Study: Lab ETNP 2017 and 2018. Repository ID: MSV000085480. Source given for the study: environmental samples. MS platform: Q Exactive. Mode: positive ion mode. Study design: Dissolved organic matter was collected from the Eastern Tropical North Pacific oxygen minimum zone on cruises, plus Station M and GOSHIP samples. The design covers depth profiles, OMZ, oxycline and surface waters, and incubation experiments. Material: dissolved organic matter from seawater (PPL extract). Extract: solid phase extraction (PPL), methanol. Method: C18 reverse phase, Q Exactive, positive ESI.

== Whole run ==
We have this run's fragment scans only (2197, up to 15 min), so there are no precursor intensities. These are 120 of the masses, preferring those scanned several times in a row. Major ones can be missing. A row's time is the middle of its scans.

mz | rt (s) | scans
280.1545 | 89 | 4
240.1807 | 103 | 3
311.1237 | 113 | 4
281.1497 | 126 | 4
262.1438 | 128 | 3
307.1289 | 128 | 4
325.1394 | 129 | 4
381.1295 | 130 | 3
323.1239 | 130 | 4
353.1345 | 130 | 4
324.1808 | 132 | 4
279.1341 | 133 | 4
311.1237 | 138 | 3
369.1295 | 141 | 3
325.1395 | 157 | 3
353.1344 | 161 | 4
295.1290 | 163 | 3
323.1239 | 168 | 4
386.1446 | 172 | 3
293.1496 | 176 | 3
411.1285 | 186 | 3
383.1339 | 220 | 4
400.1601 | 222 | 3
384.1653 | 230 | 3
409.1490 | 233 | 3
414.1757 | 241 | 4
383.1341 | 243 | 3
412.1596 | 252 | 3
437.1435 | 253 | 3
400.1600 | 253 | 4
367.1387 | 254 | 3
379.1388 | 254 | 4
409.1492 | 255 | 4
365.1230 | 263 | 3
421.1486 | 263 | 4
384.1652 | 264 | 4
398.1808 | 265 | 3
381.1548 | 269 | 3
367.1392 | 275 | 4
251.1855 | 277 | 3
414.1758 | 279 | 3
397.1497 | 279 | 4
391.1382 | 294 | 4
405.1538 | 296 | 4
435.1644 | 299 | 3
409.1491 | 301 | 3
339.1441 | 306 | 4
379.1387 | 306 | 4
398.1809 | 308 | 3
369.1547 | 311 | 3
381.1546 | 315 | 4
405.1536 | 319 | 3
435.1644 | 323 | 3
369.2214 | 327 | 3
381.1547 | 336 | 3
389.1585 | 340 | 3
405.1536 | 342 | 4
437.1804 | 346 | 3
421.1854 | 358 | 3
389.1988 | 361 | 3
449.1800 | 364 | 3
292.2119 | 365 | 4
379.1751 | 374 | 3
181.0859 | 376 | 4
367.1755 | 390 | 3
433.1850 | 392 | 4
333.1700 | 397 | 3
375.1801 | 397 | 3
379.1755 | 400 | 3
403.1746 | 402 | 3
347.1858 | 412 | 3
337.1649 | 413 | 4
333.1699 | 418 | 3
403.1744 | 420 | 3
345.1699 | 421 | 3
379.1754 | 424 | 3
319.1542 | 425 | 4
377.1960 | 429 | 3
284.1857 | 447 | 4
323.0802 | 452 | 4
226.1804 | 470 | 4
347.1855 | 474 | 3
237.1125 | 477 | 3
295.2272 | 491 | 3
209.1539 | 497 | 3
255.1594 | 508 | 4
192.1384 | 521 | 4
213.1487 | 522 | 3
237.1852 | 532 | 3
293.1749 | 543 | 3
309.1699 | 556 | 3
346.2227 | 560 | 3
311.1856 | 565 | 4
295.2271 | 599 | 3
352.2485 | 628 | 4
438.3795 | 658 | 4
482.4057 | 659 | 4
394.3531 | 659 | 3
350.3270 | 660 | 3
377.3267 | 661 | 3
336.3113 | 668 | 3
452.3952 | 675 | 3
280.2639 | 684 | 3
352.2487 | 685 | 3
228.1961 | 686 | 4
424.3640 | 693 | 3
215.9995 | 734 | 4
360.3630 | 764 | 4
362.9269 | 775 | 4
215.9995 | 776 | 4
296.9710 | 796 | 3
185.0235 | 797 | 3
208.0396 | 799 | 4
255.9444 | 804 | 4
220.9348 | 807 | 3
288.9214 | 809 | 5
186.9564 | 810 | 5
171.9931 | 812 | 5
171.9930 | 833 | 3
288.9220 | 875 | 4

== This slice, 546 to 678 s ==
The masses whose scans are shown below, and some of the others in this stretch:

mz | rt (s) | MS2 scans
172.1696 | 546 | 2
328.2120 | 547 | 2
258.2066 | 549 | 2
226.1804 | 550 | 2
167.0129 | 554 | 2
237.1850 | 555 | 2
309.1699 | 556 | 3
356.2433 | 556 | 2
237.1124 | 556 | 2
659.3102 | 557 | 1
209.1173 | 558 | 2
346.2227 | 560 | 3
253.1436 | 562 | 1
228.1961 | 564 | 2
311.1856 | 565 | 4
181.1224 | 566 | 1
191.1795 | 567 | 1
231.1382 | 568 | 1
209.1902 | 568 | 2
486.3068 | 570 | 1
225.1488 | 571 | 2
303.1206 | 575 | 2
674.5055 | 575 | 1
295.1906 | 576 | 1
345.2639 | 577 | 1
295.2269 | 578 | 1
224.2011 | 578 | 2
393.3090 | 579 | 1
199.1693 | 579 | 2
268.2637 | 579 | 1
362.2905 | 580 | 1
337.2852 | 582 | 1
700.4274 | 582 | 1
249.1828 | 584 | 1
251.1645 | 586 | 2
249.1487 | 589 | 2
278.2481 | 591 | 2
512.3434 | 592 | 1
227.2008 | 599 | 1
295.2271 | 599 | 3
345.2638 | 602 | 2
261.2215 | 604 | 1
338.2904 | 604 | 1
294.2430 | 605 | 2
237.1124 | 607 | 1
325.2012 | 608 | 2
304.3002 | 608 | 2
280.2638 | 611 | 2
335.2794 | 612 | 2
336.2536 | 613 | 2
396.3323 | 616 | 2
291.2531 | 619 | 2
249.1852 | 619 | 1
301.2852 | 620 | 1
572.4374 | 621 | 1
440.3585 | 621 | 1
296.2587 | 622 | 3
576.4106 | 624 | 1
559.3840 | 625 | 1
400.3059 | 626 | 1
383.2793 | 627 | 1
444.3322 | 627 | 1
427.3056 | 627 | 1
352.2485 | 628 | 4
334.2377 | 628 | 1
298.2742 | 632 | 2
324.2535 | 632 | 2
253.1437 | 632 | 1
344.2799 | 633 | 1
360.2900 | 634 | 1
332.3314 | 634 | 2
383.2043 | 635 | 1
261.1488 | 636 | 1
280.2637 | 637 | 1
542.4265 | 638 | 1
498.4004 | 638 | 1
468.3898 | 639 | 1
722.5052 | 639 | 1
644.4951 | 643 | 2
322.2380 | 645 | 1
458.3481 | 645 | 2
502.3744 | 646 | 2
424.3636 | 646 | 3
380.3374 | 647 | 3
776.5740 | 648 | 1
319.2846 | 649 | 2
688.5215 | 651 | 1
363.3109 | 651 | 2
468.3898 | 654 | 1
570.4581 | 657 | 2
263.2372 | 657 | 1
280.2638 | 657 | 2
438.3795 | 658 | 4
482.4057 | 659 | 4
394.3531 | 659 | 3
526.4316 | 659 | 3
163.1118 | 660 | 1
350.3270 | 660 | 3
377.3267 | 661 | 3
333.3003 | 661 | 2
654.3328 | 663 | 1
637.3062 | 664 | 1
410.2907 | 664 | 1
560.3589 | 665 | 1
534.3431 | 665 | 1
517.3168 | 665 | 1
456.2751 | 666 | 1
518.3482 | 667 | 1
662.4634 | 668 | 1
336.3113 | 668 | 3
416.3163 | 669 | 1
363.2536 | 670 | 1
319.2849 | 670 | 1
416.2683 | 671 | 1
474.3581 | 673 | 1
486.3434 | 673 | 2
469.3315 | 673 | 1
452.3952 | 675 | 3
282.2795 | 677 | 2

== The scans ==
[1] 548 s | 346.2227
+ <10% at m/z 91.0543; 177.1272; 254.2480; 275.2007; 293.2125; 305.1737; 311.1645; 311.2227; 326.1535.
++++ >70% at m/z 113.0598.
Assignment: C17H32NO6+; most likely C17H28O6 as [M+NH4]+. No structure assigned. This scan alone may not settle the call. Estimated probability 0.84.
Peaks: 177.1272 C12H17O+; 113.0598 C6H9O2+; 91.0543 C7H7+

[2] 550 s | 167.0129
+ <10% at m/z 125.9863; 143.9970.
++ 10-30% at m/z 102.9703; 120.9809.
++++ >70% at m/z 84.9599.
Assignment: Reads as inorganic or metal-containing ion. Estimated probability 0.80.

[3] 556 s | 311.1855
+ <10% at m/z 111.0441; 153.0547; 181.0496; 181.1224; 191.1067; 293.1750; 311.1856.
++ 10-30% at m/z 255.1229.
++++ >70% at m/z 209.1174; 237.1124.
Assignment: Best ion formula, uncertain: C17H27O5+. Estimated probability 0.83.
Peaks: 311.1856 C17H27O5+ precursor; 293.1750 C17H25O4+ (H2O lost); 255.1229 C13H19O5+ (C4H8 lost); 237.1124 C13H17O4+ (C4H10O lost); 209.1174 C12H17O3+ (C5H10O2 lost); 191.1067 C12H15O2+ (C5H12O3 lost); 181.0496 C9H9O4+ (C8H18O lost); 153.0547 C8H9O3+ (C9H18O2 lost); 111.0441 C6H7O2+

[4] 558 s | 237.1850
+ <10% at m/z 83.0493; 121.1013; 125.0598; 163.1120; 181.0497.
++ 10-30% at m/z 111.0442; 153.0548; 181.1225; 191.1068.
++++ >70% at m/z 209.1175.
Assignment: C15H25O2+; most likely C15H24O2 as [M+H]+. No structure assigned. Some main peaks are unassigned, so the spectrum may be mixed.

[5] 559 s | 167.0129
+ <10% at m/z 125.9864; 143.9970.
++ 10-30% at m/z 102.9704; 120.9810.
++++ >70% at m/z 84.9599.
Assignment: Reads as inorganic or metal-containing ion. Estimated probability 0.80.

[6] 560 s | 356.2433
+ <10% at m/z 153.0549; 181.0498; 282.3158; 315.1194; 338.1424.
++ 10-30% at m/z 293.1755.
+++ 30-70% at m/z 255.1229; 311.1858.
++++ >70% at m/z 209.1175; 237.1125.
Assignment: C19H34NO5+; most likely C19H30O5 as [M+NH4]+. No structure assigned. Estimated probability 0.86.
Peaks: 311.1858 C17H27O5+ (C2H7N lost); 293.1755 C17H25O4+; 255.1229 C13H19O5+ (C6H15N lost); 209.1175 C12H17O3+ (C7H17NO2 lost); 181.0498 C9H9O4+; 153.0549 C8H9O3+

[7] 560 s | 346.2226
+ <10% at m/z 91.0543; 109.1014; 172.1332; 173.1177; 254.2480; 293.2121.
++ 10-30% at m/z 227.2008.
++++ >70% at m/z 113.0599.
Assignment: C17H32NO6+; most likely C17H28O6 as [M+NH4]+. No structure assigned. This scan alone may not settle the call. Estimated probability 0.74.
Peaks: 227.2008 C14H27O2+ (C3H5NO4 lost); 173.1177 C9H17O3+ (C8H15NO3 lost); 172.1332 C9H18NO2+ (C8H14O4 lost); 113.0599 C6H9O2+; 109.1014 C8H13+; 91.0543 C7H7+

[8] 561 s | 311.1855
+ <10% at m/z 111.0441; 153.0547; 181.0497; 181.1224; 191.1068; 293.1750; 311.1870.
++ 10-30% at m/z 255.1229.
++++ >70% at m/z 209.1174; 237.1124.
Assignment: Best ion formula, uncertain: C17H27O5+. Estimated probability 0.83.
Peaks: 311.1870 C17H27O5+ precursor; 293.1750 C17H25O4+ (H2O lost); 255.1229 C13H19O5+ (C4H8 lost); 237.1124 C13H17O4+ (C4H10O lost); 209.1174 C12H17O3+ (C5H10O2 lost); 191.1068 C12H15O2+ (C5H12O3 lost); 181.0497 C9H9O4+ (C8H18O lost); 153.0547 C8H9O3+ (C9H18O2 lost); 111.0441 C6H7O2+

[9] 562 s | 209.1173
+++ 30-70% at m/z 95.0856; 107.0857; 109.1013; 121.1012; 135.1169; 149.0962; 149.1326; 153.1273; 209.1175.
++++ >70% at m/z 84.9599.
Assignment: Composition C12H17O3+; not identified further. Estimated probability 0.99.
Peaks: 209.1175 C12H17O3+ precursor; 153.1273 C10H17O+ (C2O2 lost); 149.0962 C10H13O+ (C2H4O2 lost); 135.1169 C10H15+ (C2H2O3 lost); 121.1012 C9H13+ (C3H4O3 lost); 109.1013 C8H13+ (C4H4O3 lost); 107.0857 C8H11+ (C4H6O3 lost); 95.0856 C7H11+ (C5H6O3 lost)

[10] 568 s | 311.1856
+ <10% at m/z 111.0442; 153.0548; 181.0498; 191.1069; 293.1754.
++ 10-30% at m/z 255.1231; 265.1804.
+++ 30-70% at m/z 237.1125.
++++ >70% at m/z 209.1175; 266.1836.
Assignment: C17H27O5+; most likely C17H26O5 as [M+H]+. No structure assigned. This scan alone may not settle the call. Estimated probability 0.83.
Peaks: 293.1754 C17H25O4+ (H2O lost); 265.1804 C16H25O3+ (CH2O2 lost); 255.1231 C13H19O5+ (C4H8 lost); 237.1125 C13H17O4+ (C4H10O lost); 209.1175 C12H17O3+ (C5H10O2 lost); 191.1069 C12H15O2+ (C5H12O3 lost); 181.0498 C9H9O4+ (C8H18O lost); 153.0548 C8H9O3+ (C9H18O2 lost)

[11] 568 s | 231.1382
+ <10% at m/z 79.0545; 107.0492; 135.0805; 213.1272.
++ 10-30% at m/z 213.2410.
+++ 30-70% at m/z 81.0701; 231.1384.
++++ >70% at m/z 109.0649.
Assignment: Composition C15H19O2+; not identified further. Estimated probability 1.00.
Peaks: 231.1384 C15H19O2+ precursor; 135.0805 C9H11O+ (C6H8O lost); 109.0649 C7H9O+ (C8H10O lost); 107.0492 C7H7O+ (C8H12O lost); 81.0701 C6H9+ (C9H10O2 lost); 79.0545 C6H7+ (C9H12O2 lost)

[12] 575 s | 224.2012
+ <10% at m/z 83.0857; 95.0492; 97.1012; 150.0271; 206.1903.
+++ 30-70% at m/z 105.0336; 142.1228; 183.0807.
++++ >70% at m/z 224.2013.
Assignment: C14H26NO+; most likely C14H25NO as [M+H]+. No structure assigned.

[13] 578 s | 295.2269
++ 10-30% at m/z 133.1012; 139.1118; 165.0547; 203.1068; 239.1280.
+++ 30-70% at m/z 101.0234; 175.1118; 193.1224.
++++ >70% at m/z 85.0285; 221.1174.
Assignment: Composition C18H31O3+; not identified further. This scan alone may not settle the call. Estimated probability 0.98.
Peaks: 193.1224 C12H17O2+ (C6H14O lost); 139.1118 C9H15O+ (C9H16O2 lost); 133.1012 C10H13+ (C8H18O3 lost); 101.0234 C4H5O3+ (C14H26 lost); 85.0285 C4H5O2+

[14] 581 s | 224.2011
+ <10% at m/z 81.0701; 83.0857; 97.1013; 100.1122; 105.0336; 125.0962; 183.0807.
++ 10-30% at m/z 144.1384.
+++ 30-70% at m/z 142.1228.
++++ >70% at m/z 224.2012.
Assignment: C14H26NO+; most likely C14H25NO as [M+H]+. No structure assigned. Estimated probability 0.85.
Peaks: 224.2012 C14H26NO+ precursor; 144.1384 C8H18NO+ (C6H8 lost); 142.1228 C8H16NO+ (C6H10 lost); 125.0962 C8H13O+ (C6H13N lost); 100.1122 C6H14N+ (C8H12O lost); 97.1013 C7H13+ (C7H13NO lost); 83.0857 C6H11+ (C8H15NO lost); 81.0701 C6H9+ (C8H17NO lost)

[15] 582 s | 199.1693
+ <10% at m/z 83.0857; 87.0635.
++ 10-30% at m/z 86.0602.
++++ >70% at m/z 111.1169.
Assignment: C12H23O2+; most likely C12H22O2 as [M+H]+. No structure assigned. Estimated probability 0.75.
Peaks: 111.1169 C8H15+ (C4H8O2 lost); 83.0857 C6H11+ (C6H12O2 lost)

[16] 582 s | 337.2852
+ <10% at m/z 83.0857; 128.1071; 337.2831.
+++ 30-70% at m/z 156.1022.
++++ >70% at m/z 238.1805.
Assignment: C20H37N2O2+; most likely C20H36N2O2 as [M+H]+. No structure assigned. Estimated probability 0.85.
Peaks: 337.2831 C20H37N2O2+ precursor; 238.1805 C14H24NO2+ (C6H13N lost); 156.1022 C8H14NO2+ (C12H23N lost); 83.0857 C6H11+

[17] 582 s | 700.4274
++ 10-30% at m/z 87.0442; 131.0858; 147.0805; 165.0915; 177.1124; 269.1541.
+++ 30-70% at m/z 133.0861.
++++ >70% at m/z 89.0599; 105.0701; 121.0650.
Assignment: C36H62NO12+; most likely C36H58O12 as [M+NH4]+. No structure assigned. Estimated probability 0.96.
Peaks: 269.1541 C18H21O2+; 177.1124 C8H17O4+; 165.0915 C10H13O2+; 147.0805 C10H11O+; 133.0861 C6H13O3+; 131.0858 C10H11+; 121.0650 C8H9O+; 105.0701 C8H9+; 89.0599 C4H9O2+; 87.0442 C4H7O2+

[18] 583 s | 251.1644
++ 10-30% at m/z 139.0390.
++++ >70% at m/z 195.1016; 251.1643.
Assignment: [M+H]+ of C15H22O3; best candidate, uncertain: 3,5-Di-Tert-Butyl-4-Hydroxybenzoic Acid, CC(C)(C)c1cc(C(=O)O)cc(C(C)(C)C)c1O. Estimated probability 0.57. Class: Benzene and substituted derivatives.
Peaks: 251.1643 C15H23O3+ precursor; 195.1016 C11H15O3+ (C4H8 lost); 139.0390 C7H7O3+ (C8H16 lost)
Ranked candidates for C15H22O3 [M+H]+: 3,5-Di-Tert-Butyl-4-Hydroxybenzoic Acid, CC(C)(C)c1cc(C(=O)O)cc(C(C)(C)C)c1O (0.57); something else (0.43)

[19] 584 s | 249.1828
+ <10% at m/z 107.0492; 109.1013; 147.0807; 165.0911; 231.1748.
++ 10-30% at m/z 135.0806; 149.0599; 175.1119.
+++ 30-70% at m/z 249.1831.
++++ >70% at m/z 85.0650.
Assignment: C14H26NaO2+; most likely C14H26O2 as [M+Na]+. No structure assigned. Another ion of the same compound would help confirm this. Estimated probability 0.91.
Peaks: 249.1831 C14H26NaO2+ precursor; 85.0650 C5H9O+ (C9H17NaO lost)

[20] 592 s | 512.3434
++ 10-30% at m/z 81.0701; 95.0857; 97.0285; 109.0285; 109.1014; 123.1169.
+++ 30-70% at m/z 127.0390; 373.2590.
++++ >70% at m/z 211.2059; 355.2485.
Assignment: Small ions: 127.0390 C6H7O3+, 123.1169 C9H15+, 109.1014 C8H13+, 109.0285 C6H5O2+, 97.0285 C5H5O2+, 95.0857 C7H11+, 81.0701 C6H9+. No formula scored well. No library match.

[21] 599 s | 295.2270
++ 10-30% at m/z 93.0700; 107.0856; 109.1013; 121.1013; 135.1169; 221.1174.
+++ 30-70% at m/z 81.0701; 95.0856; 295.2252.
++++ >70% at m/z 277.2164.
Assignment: [M+H]+ of C18H30O3. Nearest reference: FA 18:3;O; the fit is partial. The places of the oxygens and of any double bond are not determined. Belongs to fatty acid.
Peaks: 295.2252 C18H31O3+ precursor; 277.2164 C18H29O2+ (H2O lost); 135.1169 C10H15+ (C8H16O3 lost); 121.1013 C9H13+ (C9H18O3 lost); 109.1013 C8H13+ (C10H18O3 lost); 107.0856 C8H11+ (C10H20O3 lost); 95.0856 C7H11+; 93.0700 C7H9+; 81.0701 C6H9+

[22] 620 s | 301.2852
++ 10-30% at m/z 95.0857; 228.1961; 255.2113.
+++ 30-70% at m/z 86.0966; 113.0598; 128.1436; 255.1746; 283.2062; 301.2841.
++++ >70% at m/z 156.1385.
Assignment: Composition C17H37N2O2+; not identified further. Another ion of the same compound would help confirm this. Estimated probability 0.93.
Peaks: 301.2841 C17H37N2O2+ precursor; 228.1961 C13H26NO2+ (C4H11N lost); 156.1385 C9H18NO+ (C8H19NO lost); 128.1436 C8H18N+ (C9H19NO2 lost); 113.0598 C6H9O2+; 95.0857 C7H11+; 86.0966 C5H12N+

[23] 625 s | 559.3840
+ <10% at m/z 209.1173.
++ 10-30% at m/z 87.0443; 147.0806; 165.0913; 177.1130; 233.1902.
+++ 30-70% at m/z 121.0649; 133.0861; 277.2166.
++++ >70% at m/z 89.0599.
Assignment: [M+H]+ of C30H54O9; best candidate, uncertain: Anapoe-X-114, CC(C)(C)CC(C)(C)c1ccc(OCCOCCOCCOCCOCCOCCOCCOCCO)cc1. Estimated probability 0.69. Class: Benzene and substituted derivatives.
Peaks: 277.2166 C18H29O2+; 233.1902 C16H25O+; 209.1173 C12H17O3+; 177.1130 C8H17O4+; 165.0913 C10H13O2+; 147.0806 C10H11O+; 133.0861 C6H13O3+; 121.0649 C8H9O+; 89.0599 C4H9O2+; 87.0443 C4H7O2+
Ranked candidates for C30H54O9 [M+H]+: Anapoe-X-114, CC(C)(C)CC(C)(C)c1ccc(OCCOCCOCCOCCOCCOCCOCCOCCO)cc1 (0.69); something else (0.31)

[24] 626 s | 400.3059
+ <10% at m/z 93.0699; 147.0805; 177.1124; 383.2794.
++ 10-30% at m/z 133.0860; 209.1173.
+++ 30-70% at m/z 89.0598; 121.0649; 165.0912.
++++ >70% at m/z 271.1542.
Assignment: [M+NH4]+ of C22H38O5, probably Triton X-45(n=4), CC(C)(C)CC(C)(C)c1ccc(OCCOCCOCCOCCO)cc1. Estimated probability 0.79. Class: Benzene and substituted derivatives.
Peaks: 383.2794 C22H39O5+ (NH3 lost); 271.1542 C14H23O5+ (piece *c1ccc(OCCOCCOCCOCCO)cc1); 209.1173 C12H17O3+; 165.0912 C10H13O2+; 147.0805 C10H11O+; 121.0649 C8H9O+; 93.0699 C7H9+
Ranked candidates for C22H38O5 [M+NH4]+: Triton X-45(n=4), CC(C)(C)CC(C)(C)c1ccc(OCCOCCOCCOCCO)cc1 (0.79); something else (0.21)

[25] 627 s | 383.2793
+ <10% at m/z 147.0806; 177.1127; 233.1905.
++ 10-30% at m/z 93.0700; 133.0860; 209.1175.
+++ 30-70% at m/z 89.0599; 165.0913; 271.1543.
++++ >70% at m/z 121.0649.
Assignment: Comes out with scan 24, and the two masses fit one molecule, C22H38O5, as [M+NH4]+ there and [M+H]+ here. The ion is then C22H39O5+.
Peaks: 271.1543 C14H23O5+ (C8H16 lost); 233.1905 C16H25O+ (C6H14O4 lost); 209.1175 C12H17O3+ (C10H22O2 lost); 165.0913 C10H13O2+; 147.0806 C10H11O+; 121.0649 C8H9O+; 93.0700 C7H9+

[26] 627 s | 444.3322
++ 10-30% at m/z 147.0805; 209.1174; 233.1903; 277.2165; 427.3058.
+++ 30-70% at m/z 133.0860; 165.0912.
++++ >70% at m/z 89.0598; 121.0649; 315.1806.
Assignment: [M+NH4]+ of C24H42O6, probably CC(C)(C)CC(C)(C)c1ccc(OCCOCCOCCOCCOCCO)cc1. Estimated probability 0.77. Class: Benzene and substituted derivatives.
Peaks: 427.3058 C24H43O6+ (NH3 lost); 315.1806 C16H27O6+ (piece *c1ccc(OCCOCCOCCOCCOCCO)cc1); 233.1903 C16H25O+ (piece *CCOc1ccc(C(C)(C)CC(C)(C)C)cc1); 209.1174 C12H17O3+; 165.0912 C10H13O2+; 147.0805 C10H11O+; 121.0649 C8H9O+
Ranked candidates for C24H42O6 [M+NH4]+: CC(C)(C)CC(C)(C)c1ccc(OCCOCCOCCOCCOCCO)cc1 (0.77); something else (0.23)

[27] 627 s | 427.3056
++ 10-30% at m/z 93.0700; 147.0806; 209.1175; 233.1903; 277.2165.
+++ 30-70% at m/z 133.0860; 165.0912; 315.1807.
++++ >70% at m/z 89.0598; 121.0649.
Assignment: Comes out with scan 26, and together they fit one molecule, C24H42O6, as [M+NH4]+ there and [M+H]+ here. That would make the ion C24H43O6+.
Peaks: 315.1807 C16H27O6+ (C8H16 lost); 277.2165 C18H29O2+ (C6H14O4 lost); 233.1903 C16H25O+ (C8H18O5 lost); 209.1175 C12H17O3+; 165.0912 C10H13O2+; 147.0806 C10H11O+; 121.0649 C8H9O+; 93.0700 C7H9+

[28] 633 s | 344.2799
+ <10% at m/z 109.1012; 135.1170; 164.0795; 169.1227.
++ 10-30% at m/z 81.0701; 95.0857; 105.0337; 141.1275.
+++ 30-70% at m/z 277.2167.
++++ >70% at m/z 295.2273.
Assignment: [M+NH4]+ of C19H34O4; a weak lead is methyl 7,12-dioxooctadecanoate, CCCCCCC(=O)CCCCC(=O)CCCCCC(=O)OC or something close to it. Estimated probability 0.50. Class: Fatty Acyls.
Peaks: 295.2273 C18H31O3+; 277.2167 C18H29O2+; 169.1227 C10H17O2+ (C9H21NO2 lost); 141.1275 C9H17O+; 135.1170 C10H15+; 109.1012 C8H13+; 105.0337 C7H5O+; 95.0857 C7H11+; 81.0701 C6H9+

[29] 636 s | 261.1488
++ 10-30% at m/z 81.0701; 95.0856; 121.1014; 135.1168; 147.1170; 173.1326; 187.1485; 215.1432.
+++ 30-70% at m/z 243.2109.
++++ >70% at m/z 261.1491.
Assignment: Composition C16H21O3+; not identified further. Estimated probability 0.99.
Peaks: 261.1491 C16H21O3+ precursor; 215.1432 C15H19O+ (CH2O2 lost); 187.1485 C14H19+ (C2H2O3 lost); 173.1326 C13H17+ (C3H4O3 lost); 147.1170 C11H15+ (C5H6O3 lost); 135.1168 C10H15+ (C6H6O3 lost); 121.1014 C9H13+ (C7H8O3 lost); 95.0856 C7H11+ (C9H10O3 lost); 81.0701 C6H9+ (C10H12O3 lost)

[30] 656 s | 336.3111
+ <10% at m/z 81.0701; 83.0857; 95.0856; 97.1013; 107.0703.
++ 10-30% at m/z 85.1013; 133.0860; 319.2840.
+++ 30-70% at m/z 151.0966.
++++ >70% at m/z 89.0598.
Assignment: Likely Triethylene Glycol Monododecyl Ether, CCCCCCCCCCCCOCCOCCOCCO or a close isomer (C18H38O4, [M+NH4]+). Estimated probability 0.72. Class: Organooxygen compounds.
Peaks: 319.2840 C18H39O4+ (NH3 lost); 151.0966 C6H15O4+ (C12H27N lost); 107.0703 C4H11O3+; 85.1013 C6H13+

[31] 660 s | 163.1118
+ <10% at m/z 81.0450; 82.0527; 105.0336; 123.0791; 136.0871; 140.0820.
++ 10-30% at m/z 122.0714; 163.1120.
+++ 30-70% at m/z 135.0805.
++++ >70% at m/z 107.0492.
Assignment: Composition C11H15O+; not identified further. Estimated probability 1.00.
Peaks: 163.1120 C11H15O+ precursor; 135.0805 C9H11O+ (C2H4 lost); 107.0492 C7H7O+ (C4H8 lost); 105.0336 C7H5O+ (C4H10 lost)
Ranked candidates for C11H16O2 [M+H-H2O]+: 1-(4-ethoxyphenyl)propan-1-ol, CCOc1ccc(C(O)CC)cc1 (0.18); something else (0.82)

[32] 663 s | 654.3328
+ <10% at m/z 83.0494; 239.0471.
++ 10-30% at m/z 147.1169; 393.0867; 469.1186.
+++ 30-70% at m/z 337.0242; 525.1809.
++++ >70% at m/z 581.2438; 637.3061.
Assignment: [M+NH4]+ of C33H50O8P2; best candidate, uncertain: CC(C)(C)c1ccc(OP2(=O)OCC3(CO2)COP(=O)(Oc2ccc(C(C)(C)C)cc2C(C)(C)C)OC3)c(C(C)(C)C)c1. Estimated probability 0.66. Class: Organic phosphoric acids and derivatives.
Peaks: 637.3061 C33H51O8P2+ (NH3 lost); 581.2438 C29H43O8P2+ (C4H11N lost); 525.1809 C25H35O8P2+ (C8H19N lost); 469.1186 C21H27O8P2+ (C12H27N lost); 393.0867 C15H23O8P2+; 337.0242 C11H15O8P2+; 239.0471 C11H12O4P+; 147.1169 C11H15+; 83.0494 C5H7O+
Ranked candidates for C33H50O8P2 [M+NH4]+: CC(C)(C)c1ccc(OP2(=O)OCC3(CO2)COP(=O)(Oc2ccc(C(C)(C)C)cc2C(C)(C)C)OC3)c(C(C)(C)C)c1 (0.66); something else (0.34)

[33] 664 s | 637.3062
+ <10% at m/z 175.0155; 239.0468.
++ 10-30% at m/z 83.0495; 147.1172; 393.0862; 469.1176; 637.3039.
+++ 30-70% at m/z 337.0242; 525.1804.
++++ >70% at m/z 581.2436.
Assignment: Elutes with scan 32, and together they fit one molecule, C33H50O8P2, as [M+NH4]+ there and [M+H]+ here. [M+H]+ of C33H50O8P2; best candidate, uncertain: CC(C)(C)c1ccc(OP2(=O)OCC3(CO2)COP(=O)(Oc2ccc(C(C)(C)C)cc2C(C)(C)C)OC3)c(C(C)(C)C)c1. Estimated probability 0.64. Class: Organic phosphoric acids and derivatives.
Peaks: 637.3039 C33H51O8P2+ precursor; 581.2436 C29H43O8P2+ (C4H8 lost); 525.1804 C25H35O8P2+ (C8H16 lost); 469.1176 C21H27O8P2+ (C12H24 lost); 393.0862 C15H23O8P2+; 337.0242 C11H15O8P2+; 239.0468 C11H12O4P+; 175.0155 C6H8O4P+; 147.1172 C11H15+; 83.0495 C5H7O+
Ranked candidates for C33H50O8P2 [M+H]+: CC(C)(C)c1ccc(OP2(=O)OCC3(CO2)COP(=O)(Oc2ccc(C(C)(C)C)cc2C(C)(C)C)OC3)c(C(C)(C)C)c1 (0.64); something else (0.36)

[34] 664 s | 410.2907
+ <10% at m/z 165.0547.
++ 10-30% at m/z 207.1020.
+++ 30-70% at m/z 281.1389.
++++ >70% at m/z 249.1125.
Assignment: Best ion formula, uncertain: C23H40NO5+. Another ion of the same compound would help confirm this. Some main peaks are unassigned, so the spectrum may be mixed.

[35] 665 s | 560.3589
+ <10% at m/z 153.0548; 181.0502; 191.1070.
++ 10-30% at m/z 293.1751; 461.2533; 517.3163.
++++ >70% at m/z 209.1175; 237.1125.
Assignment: Best ion formula, uncertain: C32H50NO7+. Estimated probability 0.77.
Peaks: 517.3163 C30H45O7+ (C2H5N lost); 461.2533 C26H37O7+ (C6H13N lost); 293.1751 C17H25O4+; 237.1125 C13H17O4+; 209.1175 C12H17O3+; 191.1070 C12H15O2+; 181.0502 C9H9O4+; 153.0548 C8H9O3+

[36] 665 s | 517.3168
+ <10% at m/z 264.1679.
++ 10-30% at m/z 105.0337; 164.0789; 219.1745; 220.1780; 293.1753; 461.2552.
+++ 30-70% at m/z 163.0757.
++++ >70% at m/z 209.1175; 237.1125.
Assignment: Composition C30H45O7+; not identified further. This scan alone may not settle the call. Estimated probability 0.97.
Peaks: 461.2552 C26H37O7+ (C4H8 lost); 293.1753 C17H25O4+; 237.1125 C13H17O4+; 219.1745 C15H23O+; 209.1175 C12H17O3+; 163.0757 C10H11O2+; 105.0337 C7H5O+

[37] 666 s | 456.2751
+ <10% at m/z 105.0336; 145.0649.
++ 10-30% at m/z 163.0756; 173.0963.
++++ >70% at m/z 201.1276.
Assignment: Composition C27H38NO5+; not identified further. Estimated probability 0.92.
Peaks: 201.1276 C14H17O+; 173.0963 C12H13O+; 163.0756 C10H11O2+; 145.0649 C10H9O+; 105.0336 C7H5O+

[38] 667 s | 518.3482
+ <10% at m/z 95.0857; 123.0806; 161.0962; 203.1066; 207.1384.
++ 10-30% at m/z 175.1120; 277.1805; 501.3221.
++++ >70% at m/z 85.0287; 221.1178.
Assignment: C30H48NO6+; most likely C30H44O6 as [M+NH4]+. No structure assigned. Estimated probability 0.83.
Peaks: 501.3221 C30H45O6+ (NH3 lost); 277.1805 C17H25O3+; 221.1178 C13H17O3+; 207.1384 C13H19O2+; 203.1066 C13H15O2+; 175.1120 C12H15O+; 161.0962 C11H13O+; 123.0806 C8H11O+; 95.0857 C7H11+; 85.0287 C4H5O2+

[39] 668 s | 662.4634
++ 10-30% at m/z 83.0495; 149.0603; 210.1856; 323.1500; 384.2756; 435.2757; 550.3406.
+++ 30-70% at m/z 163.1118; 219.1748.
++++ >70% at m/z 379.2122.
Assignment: Best ion formula, uncertain: C38H64NO8+. Estimated probability 0.53.
Peaks: 435.2757 C25H39O6+; 384.2756 C21H38NO5+; 379.2122 C21H31O6+; 323.1500 C17H23O6+; 219.1748 C15H23O+; 210.1856 C13H24NO+; 163.1118 C11H15O+; 149.0603 C9H9O2+; 83.0495 C5H7O+

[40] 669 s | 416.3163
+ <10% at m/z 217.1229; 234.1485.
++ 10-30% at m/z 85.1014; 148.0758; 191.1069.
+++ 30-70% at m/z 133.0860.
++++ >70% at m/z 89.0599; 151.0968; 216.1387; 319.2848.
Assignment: Composition C26H42NO3+; not identified further. This scan alone may not settle the call. Estimated probability 0.96.
Peaks: 234.1485 C14H20NO2+ (C12H22O lost); 217.1229 C14H17O2+ (C12H25NO lost); 216.1387 C14H18NO+; 191.1069 C12H15O2+; 148.0758 C9H10NO+; 85.1014 C6H13+

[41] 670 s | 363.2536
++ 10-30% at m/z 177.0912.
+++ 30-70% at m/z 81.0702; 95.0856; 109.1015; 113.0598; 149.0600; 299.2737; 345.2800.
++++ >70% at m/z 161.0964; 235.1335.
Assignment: C22H35O4+; most likely C22H34O4 as [M+H]+. No structure assigned. Estimated probability 0.75.
Peaks: 235.1335 C14H19O3+ (C8H16O lost); 177.0912 C11H13O2+ (C11H22O2 lost); 161.0964 C11H13O+; 149.0600 C9H9O2+; 113.0598 C6H9O2+; 109.1015 C8H13+; 95.0856 C7H11+; 81.0702 C6H9+

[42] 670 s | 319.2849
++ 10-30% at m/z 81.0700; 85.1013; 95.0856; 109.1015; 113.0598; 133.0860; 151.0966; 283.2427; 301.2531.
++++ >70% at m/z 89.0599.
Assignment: This mass peaks at the same time as that of scan 30, and together they fit one molecule, C18H38O4, as [M+NH4]+ there and [M+H]+ here. That would make the ion C18H39O4+.
Peaks: 151.0966 C6H15O4+ (C12H24 lost); 113.0598 C6H9O2+; 109.1015 C8H13+; 95.0856 C7H11+; 85.1013 C6H13+; 81.0700 C6H9+
Ranked candidates for C18H38O4 [M+H]+: Triethylene Glycol Monododecyl Ether, CCCCCCCCCCCCOCCOCCOCCO (0.21); something else (0.79)

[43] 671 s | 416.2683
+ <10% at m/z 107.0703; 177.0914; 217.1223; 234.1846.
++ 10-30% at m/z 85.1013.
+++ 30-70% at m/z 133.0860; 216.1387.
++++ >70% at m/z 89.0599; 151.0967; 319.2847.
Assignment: Composition C18H42NO7S+; not identified further. Estimated probability 0.96. Class: Organic sulfuric acids and derivatives. This scan alone may not settle the call.
Peaks: 319.2847 C18H39O4+ (H3NO3S lost); 234.1846 C15H24NO+; 217.1223 C14H17O2+; 216.1387 C14H18NO+; 177.0914 C11H13O2+; 151.0967 C6H15O4+; 133.0860 C6H13O3+; 107.0703 C4H11O3+; 89.0599 C4H9O2+; 85.1013 C6H13+

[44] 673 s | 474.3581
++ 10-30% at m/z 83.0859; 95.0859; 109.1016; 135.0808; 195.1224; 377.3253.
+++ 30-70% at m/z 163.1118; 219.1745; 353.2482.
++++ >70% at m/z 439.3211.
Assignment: C29H48NO4+; most likely C29H44O4 as [M+NH4]+. No structure assigned. This scan alone may not settle the call. Estimated probability 0.87.
Peaks: 439.3211 C29H43O3+ (H2O + NH3 lost); 219.1745 C15H23O+; 163.1118 C11H15O+; 135.0808 C9H11O+; 109.1016 C8H13+; 95.0859 C7H11+; 83.0859 C6H11+

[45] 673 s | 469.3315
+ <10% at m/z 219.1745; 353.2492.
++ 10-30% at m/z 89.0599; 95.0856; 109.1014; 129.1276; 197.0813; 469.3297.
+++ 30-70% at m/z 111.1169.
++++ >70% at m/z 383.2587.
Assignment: Composition C30H45O4+; not identified further. Estimated probability 0.94.
Peaks: 469.3297 C30H45O4+ precursor; 383.2587 C25H35O3+ (C5H10O lost); 219.1745 C15H23O+; 197.0813 C10H13O4+; 129.1276 C8H17O+; 111.1169 C8H15+; 109.1014 C8H13+; 95.0856 C7H11+

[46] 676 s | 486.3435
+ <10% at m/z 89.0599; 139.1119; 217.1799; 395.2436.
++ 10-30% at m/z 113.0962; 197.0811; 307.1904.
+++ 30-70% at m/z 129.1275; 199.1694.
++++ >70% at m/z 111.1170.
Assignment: Ranked ion formulas (unconfirmed): C26H48NO7+ 0.64. Assuming C26H48NO7+: peaks explained: 199.1694 C12H23O2+, 197.0811 C10H13O4+, 139.1119 C9H15O+, 129.1275 C8H17O+, 113.0962 C7H13O+, 111.1170 C8H15+. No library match.

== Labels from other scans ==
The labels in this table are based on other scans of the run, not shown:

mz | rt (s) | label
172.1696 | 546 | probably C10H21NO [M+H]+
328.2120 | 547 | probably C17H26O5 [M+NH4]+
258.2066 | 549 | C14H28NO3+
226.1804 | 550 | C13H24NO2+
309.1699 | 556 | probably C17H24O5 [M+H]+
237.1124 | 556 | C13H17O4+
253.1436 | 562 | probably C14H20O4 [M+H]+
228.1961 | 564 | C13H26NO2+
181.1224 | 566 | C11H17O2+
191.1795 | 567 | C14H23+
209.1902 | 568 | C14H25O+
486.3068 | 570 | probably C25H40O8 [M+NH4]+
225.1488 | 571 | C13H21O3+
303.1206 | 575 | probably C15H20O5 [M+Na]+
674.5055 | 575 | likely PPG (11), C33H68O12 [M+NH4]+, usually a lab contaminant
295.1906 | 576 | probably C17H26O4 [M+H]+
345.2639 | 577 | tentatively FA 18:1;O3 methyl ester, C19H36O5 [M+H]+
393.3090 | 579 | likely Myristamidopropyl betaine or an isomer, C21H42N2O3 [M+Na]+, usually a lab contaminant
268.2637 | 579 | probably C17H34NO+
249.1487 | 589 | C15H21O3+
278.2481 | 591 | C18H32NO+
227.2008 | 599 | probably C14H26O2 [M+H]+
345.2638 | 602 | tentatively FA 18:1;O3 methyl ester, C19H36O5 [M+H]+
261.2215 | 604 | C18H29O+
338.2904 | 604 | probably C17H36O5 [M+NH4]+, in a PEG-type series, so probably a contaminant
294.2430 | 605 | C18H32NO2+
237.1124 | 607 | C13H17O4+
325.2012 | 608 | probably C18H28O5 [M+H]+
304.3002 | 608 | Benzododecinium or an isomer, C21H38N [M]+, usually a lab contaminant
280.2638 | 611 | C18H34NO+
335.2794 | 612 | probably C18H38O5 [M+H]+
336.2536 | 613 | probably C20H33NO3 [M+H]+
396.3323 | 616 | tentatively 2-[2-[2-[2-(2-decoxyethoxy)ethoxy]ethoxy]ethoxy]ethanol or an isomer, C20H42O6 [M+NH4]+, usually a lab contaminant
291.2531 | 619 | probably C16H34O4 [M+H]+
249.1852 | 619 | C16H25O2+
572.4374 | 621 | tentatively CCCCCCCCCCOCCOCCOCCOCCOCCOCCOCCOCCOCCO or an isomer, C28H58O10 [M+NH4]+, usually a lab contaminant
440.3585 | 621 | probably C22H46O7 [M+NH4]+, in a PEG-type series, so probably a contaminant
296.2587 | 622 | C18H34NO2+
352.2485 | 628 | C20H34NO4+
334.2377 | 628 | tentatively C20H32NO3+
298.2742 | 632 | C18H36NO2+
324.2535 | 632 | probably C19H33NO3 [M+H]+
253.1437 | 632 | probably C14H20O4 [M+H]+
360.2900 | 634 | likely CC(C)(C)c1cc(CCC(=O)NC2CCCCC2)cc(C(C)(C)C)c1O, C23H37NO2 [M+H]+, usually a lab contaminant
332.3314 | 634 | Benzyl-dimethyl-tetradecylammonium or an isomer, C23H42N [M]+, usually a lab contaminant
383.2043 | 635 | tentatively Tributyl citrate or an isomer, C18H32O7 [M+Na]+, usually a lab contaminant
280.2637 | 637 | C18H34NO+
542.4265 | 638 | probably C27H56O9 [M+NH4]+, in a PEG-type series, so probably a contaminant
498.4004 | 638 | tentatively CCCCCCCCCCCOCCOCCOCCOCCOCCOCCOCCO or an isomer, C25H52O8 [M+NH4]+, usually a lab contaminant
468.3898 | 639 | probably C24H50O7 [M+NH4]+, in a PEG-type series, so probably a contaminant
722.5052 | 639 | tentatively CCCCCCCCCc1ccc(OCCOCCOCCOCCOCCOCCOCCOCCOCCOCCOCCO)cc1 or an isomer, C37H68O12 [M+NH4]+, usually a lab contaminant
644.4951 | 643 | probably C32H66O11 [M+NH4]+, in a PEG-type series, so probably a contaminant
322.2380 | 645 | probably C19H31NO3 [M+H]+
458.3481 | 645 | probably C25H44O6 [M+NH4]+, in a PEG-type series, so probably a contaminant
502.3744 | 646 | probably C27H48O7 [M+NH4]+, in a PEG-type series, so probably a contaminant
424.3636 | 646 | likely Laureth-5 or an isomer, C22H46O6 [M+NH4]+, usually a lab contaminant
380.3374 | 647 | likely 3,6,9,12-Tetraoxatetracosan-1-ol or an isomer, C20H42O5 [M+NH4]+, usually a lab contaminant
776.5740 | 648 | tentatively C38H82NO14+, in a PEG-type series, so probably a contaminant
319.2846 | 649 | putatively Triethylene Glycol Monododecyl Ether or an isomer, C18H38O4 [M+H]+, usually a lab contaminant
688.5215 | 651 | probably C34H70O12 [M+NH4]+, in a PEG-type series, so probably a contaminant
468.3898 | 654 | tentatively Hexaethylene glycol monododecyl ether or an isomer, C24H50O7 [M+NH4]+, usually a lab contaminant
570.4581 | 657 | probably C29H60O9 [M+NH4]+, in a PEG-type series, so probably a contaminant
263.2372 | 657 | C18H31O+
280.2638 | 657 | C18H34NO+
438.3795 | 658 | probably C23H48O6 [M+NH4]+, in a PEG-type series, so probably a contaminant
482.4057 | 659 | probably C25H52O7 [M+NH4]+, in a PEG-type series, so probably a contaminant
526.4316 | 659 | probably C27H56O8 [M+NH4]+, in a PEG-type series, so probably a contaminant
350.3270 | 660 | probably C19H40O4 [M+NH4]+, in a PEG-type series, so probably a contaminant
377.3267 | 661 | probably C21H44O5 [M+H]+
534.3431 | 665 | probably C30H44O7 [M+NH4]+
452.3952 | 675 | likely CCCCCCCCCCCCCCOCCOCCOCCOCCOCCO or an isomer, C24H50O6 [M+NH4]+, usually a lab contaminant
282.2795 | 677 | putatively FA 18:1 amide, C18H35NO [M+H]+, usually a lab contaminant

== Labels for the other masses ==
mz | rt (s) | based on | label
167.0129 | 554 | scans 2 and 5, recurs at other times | probably an inorganic or metal-containing ion (perhaps background, or a peak's tail)
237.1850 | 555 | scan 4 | probably C15H24O2 [M+H]+ (the spectrum may be mixed)
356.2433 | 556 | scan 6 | probably C19H30O5 [M+NH4]+
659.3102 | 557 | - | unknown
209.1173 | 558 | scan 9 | C12H17O3+
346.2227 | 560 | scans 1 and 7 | probably C17H28O6 [M+NH4]+
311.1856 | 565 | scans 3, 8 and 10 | probably C17H26O5 [M+H]+
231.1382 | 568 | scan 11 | C15H19O2+
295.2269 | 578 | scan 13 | probably C18H31O3+
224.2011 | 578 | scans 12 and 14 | probably C14H25NO [M+H]+
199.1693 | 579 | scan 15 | probably C12H22O2 [M+H]+
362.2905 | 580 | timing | probably [M+NH4]+ of the molecule that gives 345.2639 (tentatively FA 18:1;O3 methyl ester)
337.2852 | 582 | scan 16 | probably C20H36N2O2 [M+H]+
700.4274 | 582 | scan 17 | probably C36H58O12 [M+NH4]+
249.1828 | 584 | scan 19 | probably C14H26O2 [M+Na]+
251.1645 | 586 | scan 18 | tentatively 3,5-Di-Tert-Butyl-4-Hydroxybenzoic Acid, C15H22O3 [M+H]+, usually a lab contaminant
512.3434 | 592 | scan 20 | unknown
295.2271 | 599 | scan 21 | tentatively FA 18:3;O or an isomer, C18H30O3 [M+H]+
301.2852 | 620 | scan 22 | probably C17H37N2O2+
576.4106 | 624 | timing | probably [M+NH4]+ of the molecule that gives 559.3840 (tentatively Anapoe-X-114), usually a lab contaminant
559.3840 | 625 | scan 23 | tentatively Anapoe-X-114, C30H54O9 [M+H]+, usually a lab contaminant
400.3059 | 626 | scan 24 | likely Triton X-45(n=4), C22H38O5 [M+NH4]+, usually a lab contaminant
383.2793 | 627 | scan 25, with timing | probably [M+H]+ of the molecule that gives 400.3059 (likely Triton X-45(n=4)), usually a lab contaminant
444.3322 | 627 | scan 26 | likely CC(C)(C)CC(C)(C)c1ccc(OCCOCCOCCOCCOCCO)cc1, C24H42O6 [M+NH4]+, usually a lab contaminant
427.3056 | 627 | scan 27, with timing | probably [M+H]+ of the molecule that gives 444.3322 (likely CC(C)(C)CC(C)(C)c1ccc(OCCOCCOCCOCCOCCO)cc1), usually a lab contaminant
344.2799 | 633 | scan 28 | tentatively methyl 7,12-dioxooctadecanoate or an isomer, C19H34O4 [M+NH4]+
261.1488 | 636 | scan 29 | C16H21O3+
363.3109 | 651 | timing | probably [M+H]+ of the molecule that gives 380.3374 (likely 3,6,9,12-Tetraoxatetracosan-1-ol or an isomer), usually a lab contaminant
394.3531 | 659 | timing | probably [M+NH4]+ of the molecule that gives 377.3267 (C21H44O5)
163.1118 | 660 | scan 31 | C11H15O+
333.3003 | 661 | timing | probably [M+H]+ of the molecule that gives 350.3270 (C19H40O4), in a PEG-type series, so probably a contaminant
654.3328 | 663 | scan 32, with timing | probably [M+NH4]+ of the molecule that gives 637.3062 (C33H50O8P2), usually a lab contaminant
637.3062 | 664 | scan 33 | tentatively CC(C)(C)c1ccc(OP2(=O)OCC3(CO2)COP(=O)(Oc2ccc(C(C)(C)C)cc2C(C)(C)C)OC3)c(C(C)(C)C)c1, C33H50O8P2 [M+H]+, usually a lab contaminant
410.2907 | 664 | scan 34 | tentatively C23H40NO5+ (the spectrum may be mixed)
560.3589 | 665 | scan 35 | tentatively C32H50NO7+
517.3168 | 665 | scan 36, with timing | probably [M+H]+ of the molecule that gives 534.3431 (C30H44O7)
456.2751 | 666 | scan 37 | C27H38NO5+
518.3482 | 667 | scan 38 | probably C30H44O6 [M+NH4]+
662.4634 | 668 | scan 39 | tentatively C38H64NO8+
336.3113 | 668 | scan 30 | likely Triethylene Glycol Monododecyl Ether or an isomer, C18H38O4 [M+NH4]+, usually a lab contaminant
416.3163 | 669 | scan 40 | probably C26H42NO3+
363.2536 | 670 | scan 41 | probably C22H34O4 [M+H]+
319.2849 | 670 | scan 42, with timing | probably [M+H]+ of the molecule that gives 336.3113 (likely Triethylene Glycol Monododecyl Ether or an isomer), usually a lab contaminant
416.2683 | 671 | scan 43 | probably C18H42NO7S+
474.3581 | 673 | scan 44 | probably C29H44O4 [M+NH4]+
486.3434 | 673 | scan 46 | unknown
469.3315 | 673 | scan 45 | C30H45O4+

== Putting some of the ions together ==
- At 577 s, 2 masses probably come from one molecule, tentatively FA 18:1;O3 methyl ester (C19H36O5): 345.2639 [M+H]+ and 362.2905 [M+NH4]+.
- At 625 s, 2 masses probably come from one molecule, tentatively Anapoe-X-114 (C30H54O9), usually a lab contaminant: 559.3840 [M+H]+ and 576.4106 [M+NH4]+.
- At 626 s, 2 masses probably come from one molecule, likely Triton X-45(n=4) (C22H38O5), usually a lab contaminant: 400.3059 [M+NH4]+ and 383.2793 [M+H]+.
- At 627 s, 2 masses probably come from one molecule, likely CC(C)(C)CC(C)(C)c1ccc(OCCOCCOCCOCCOCCO)cc1 (C24H42O6), usually a lab contaminant: 444.3322 [M+NH4]+ and 427.3056 [M+H]+.
- At 647 s, 2 masses probably come from one molecule, likely 3,6,9,12-Tetraoxatetracosan-1-ol or an isomer (C20H42O5), usually a lab contaminant: 380.3374 [M+NH4]+ and 363.3109 [M+H]+.
- At 660 s, 2 masses probably come from one molecule, C19H40O4, in a PEG-type series, so probably a contaminant: 350.3270 [M+NH4]+ and 333.3003 [M+H]+.
- At 661 s, 2 masses probably come from one molecule, C21H44O5: 377.3267 [M+H]+ and 394.3531 [M+NH4]+.
- At 664 s, 2 masses probably come from one molecule, tentatively CC(C)(C)c1ccc(OP2(=O)OCC3(CO2)COP(=O)(Oc2ccc(C(C)(C)C)cc2C(C)(C)C)OC3)c(C(C)(C)C)c1 (C33H50O8P2), usually a lab contaminant: 637.3062 [M+H]+ and 654.3328 [M+NH4]+.
- At 665 s, 2 masses probably come from one molecule, C30H44O7: 534.3431 [M+NH4]+ and 517.3168 [M+H]+.
- At 668 s, 2 masses probably come from one molecule, likely Triethylene Glycol Monododecyl Ether or an isomer (C18H38O4), usually a lab contaminant: 336.3113 [M+NH4]+ and 319.2849 [M+H]+.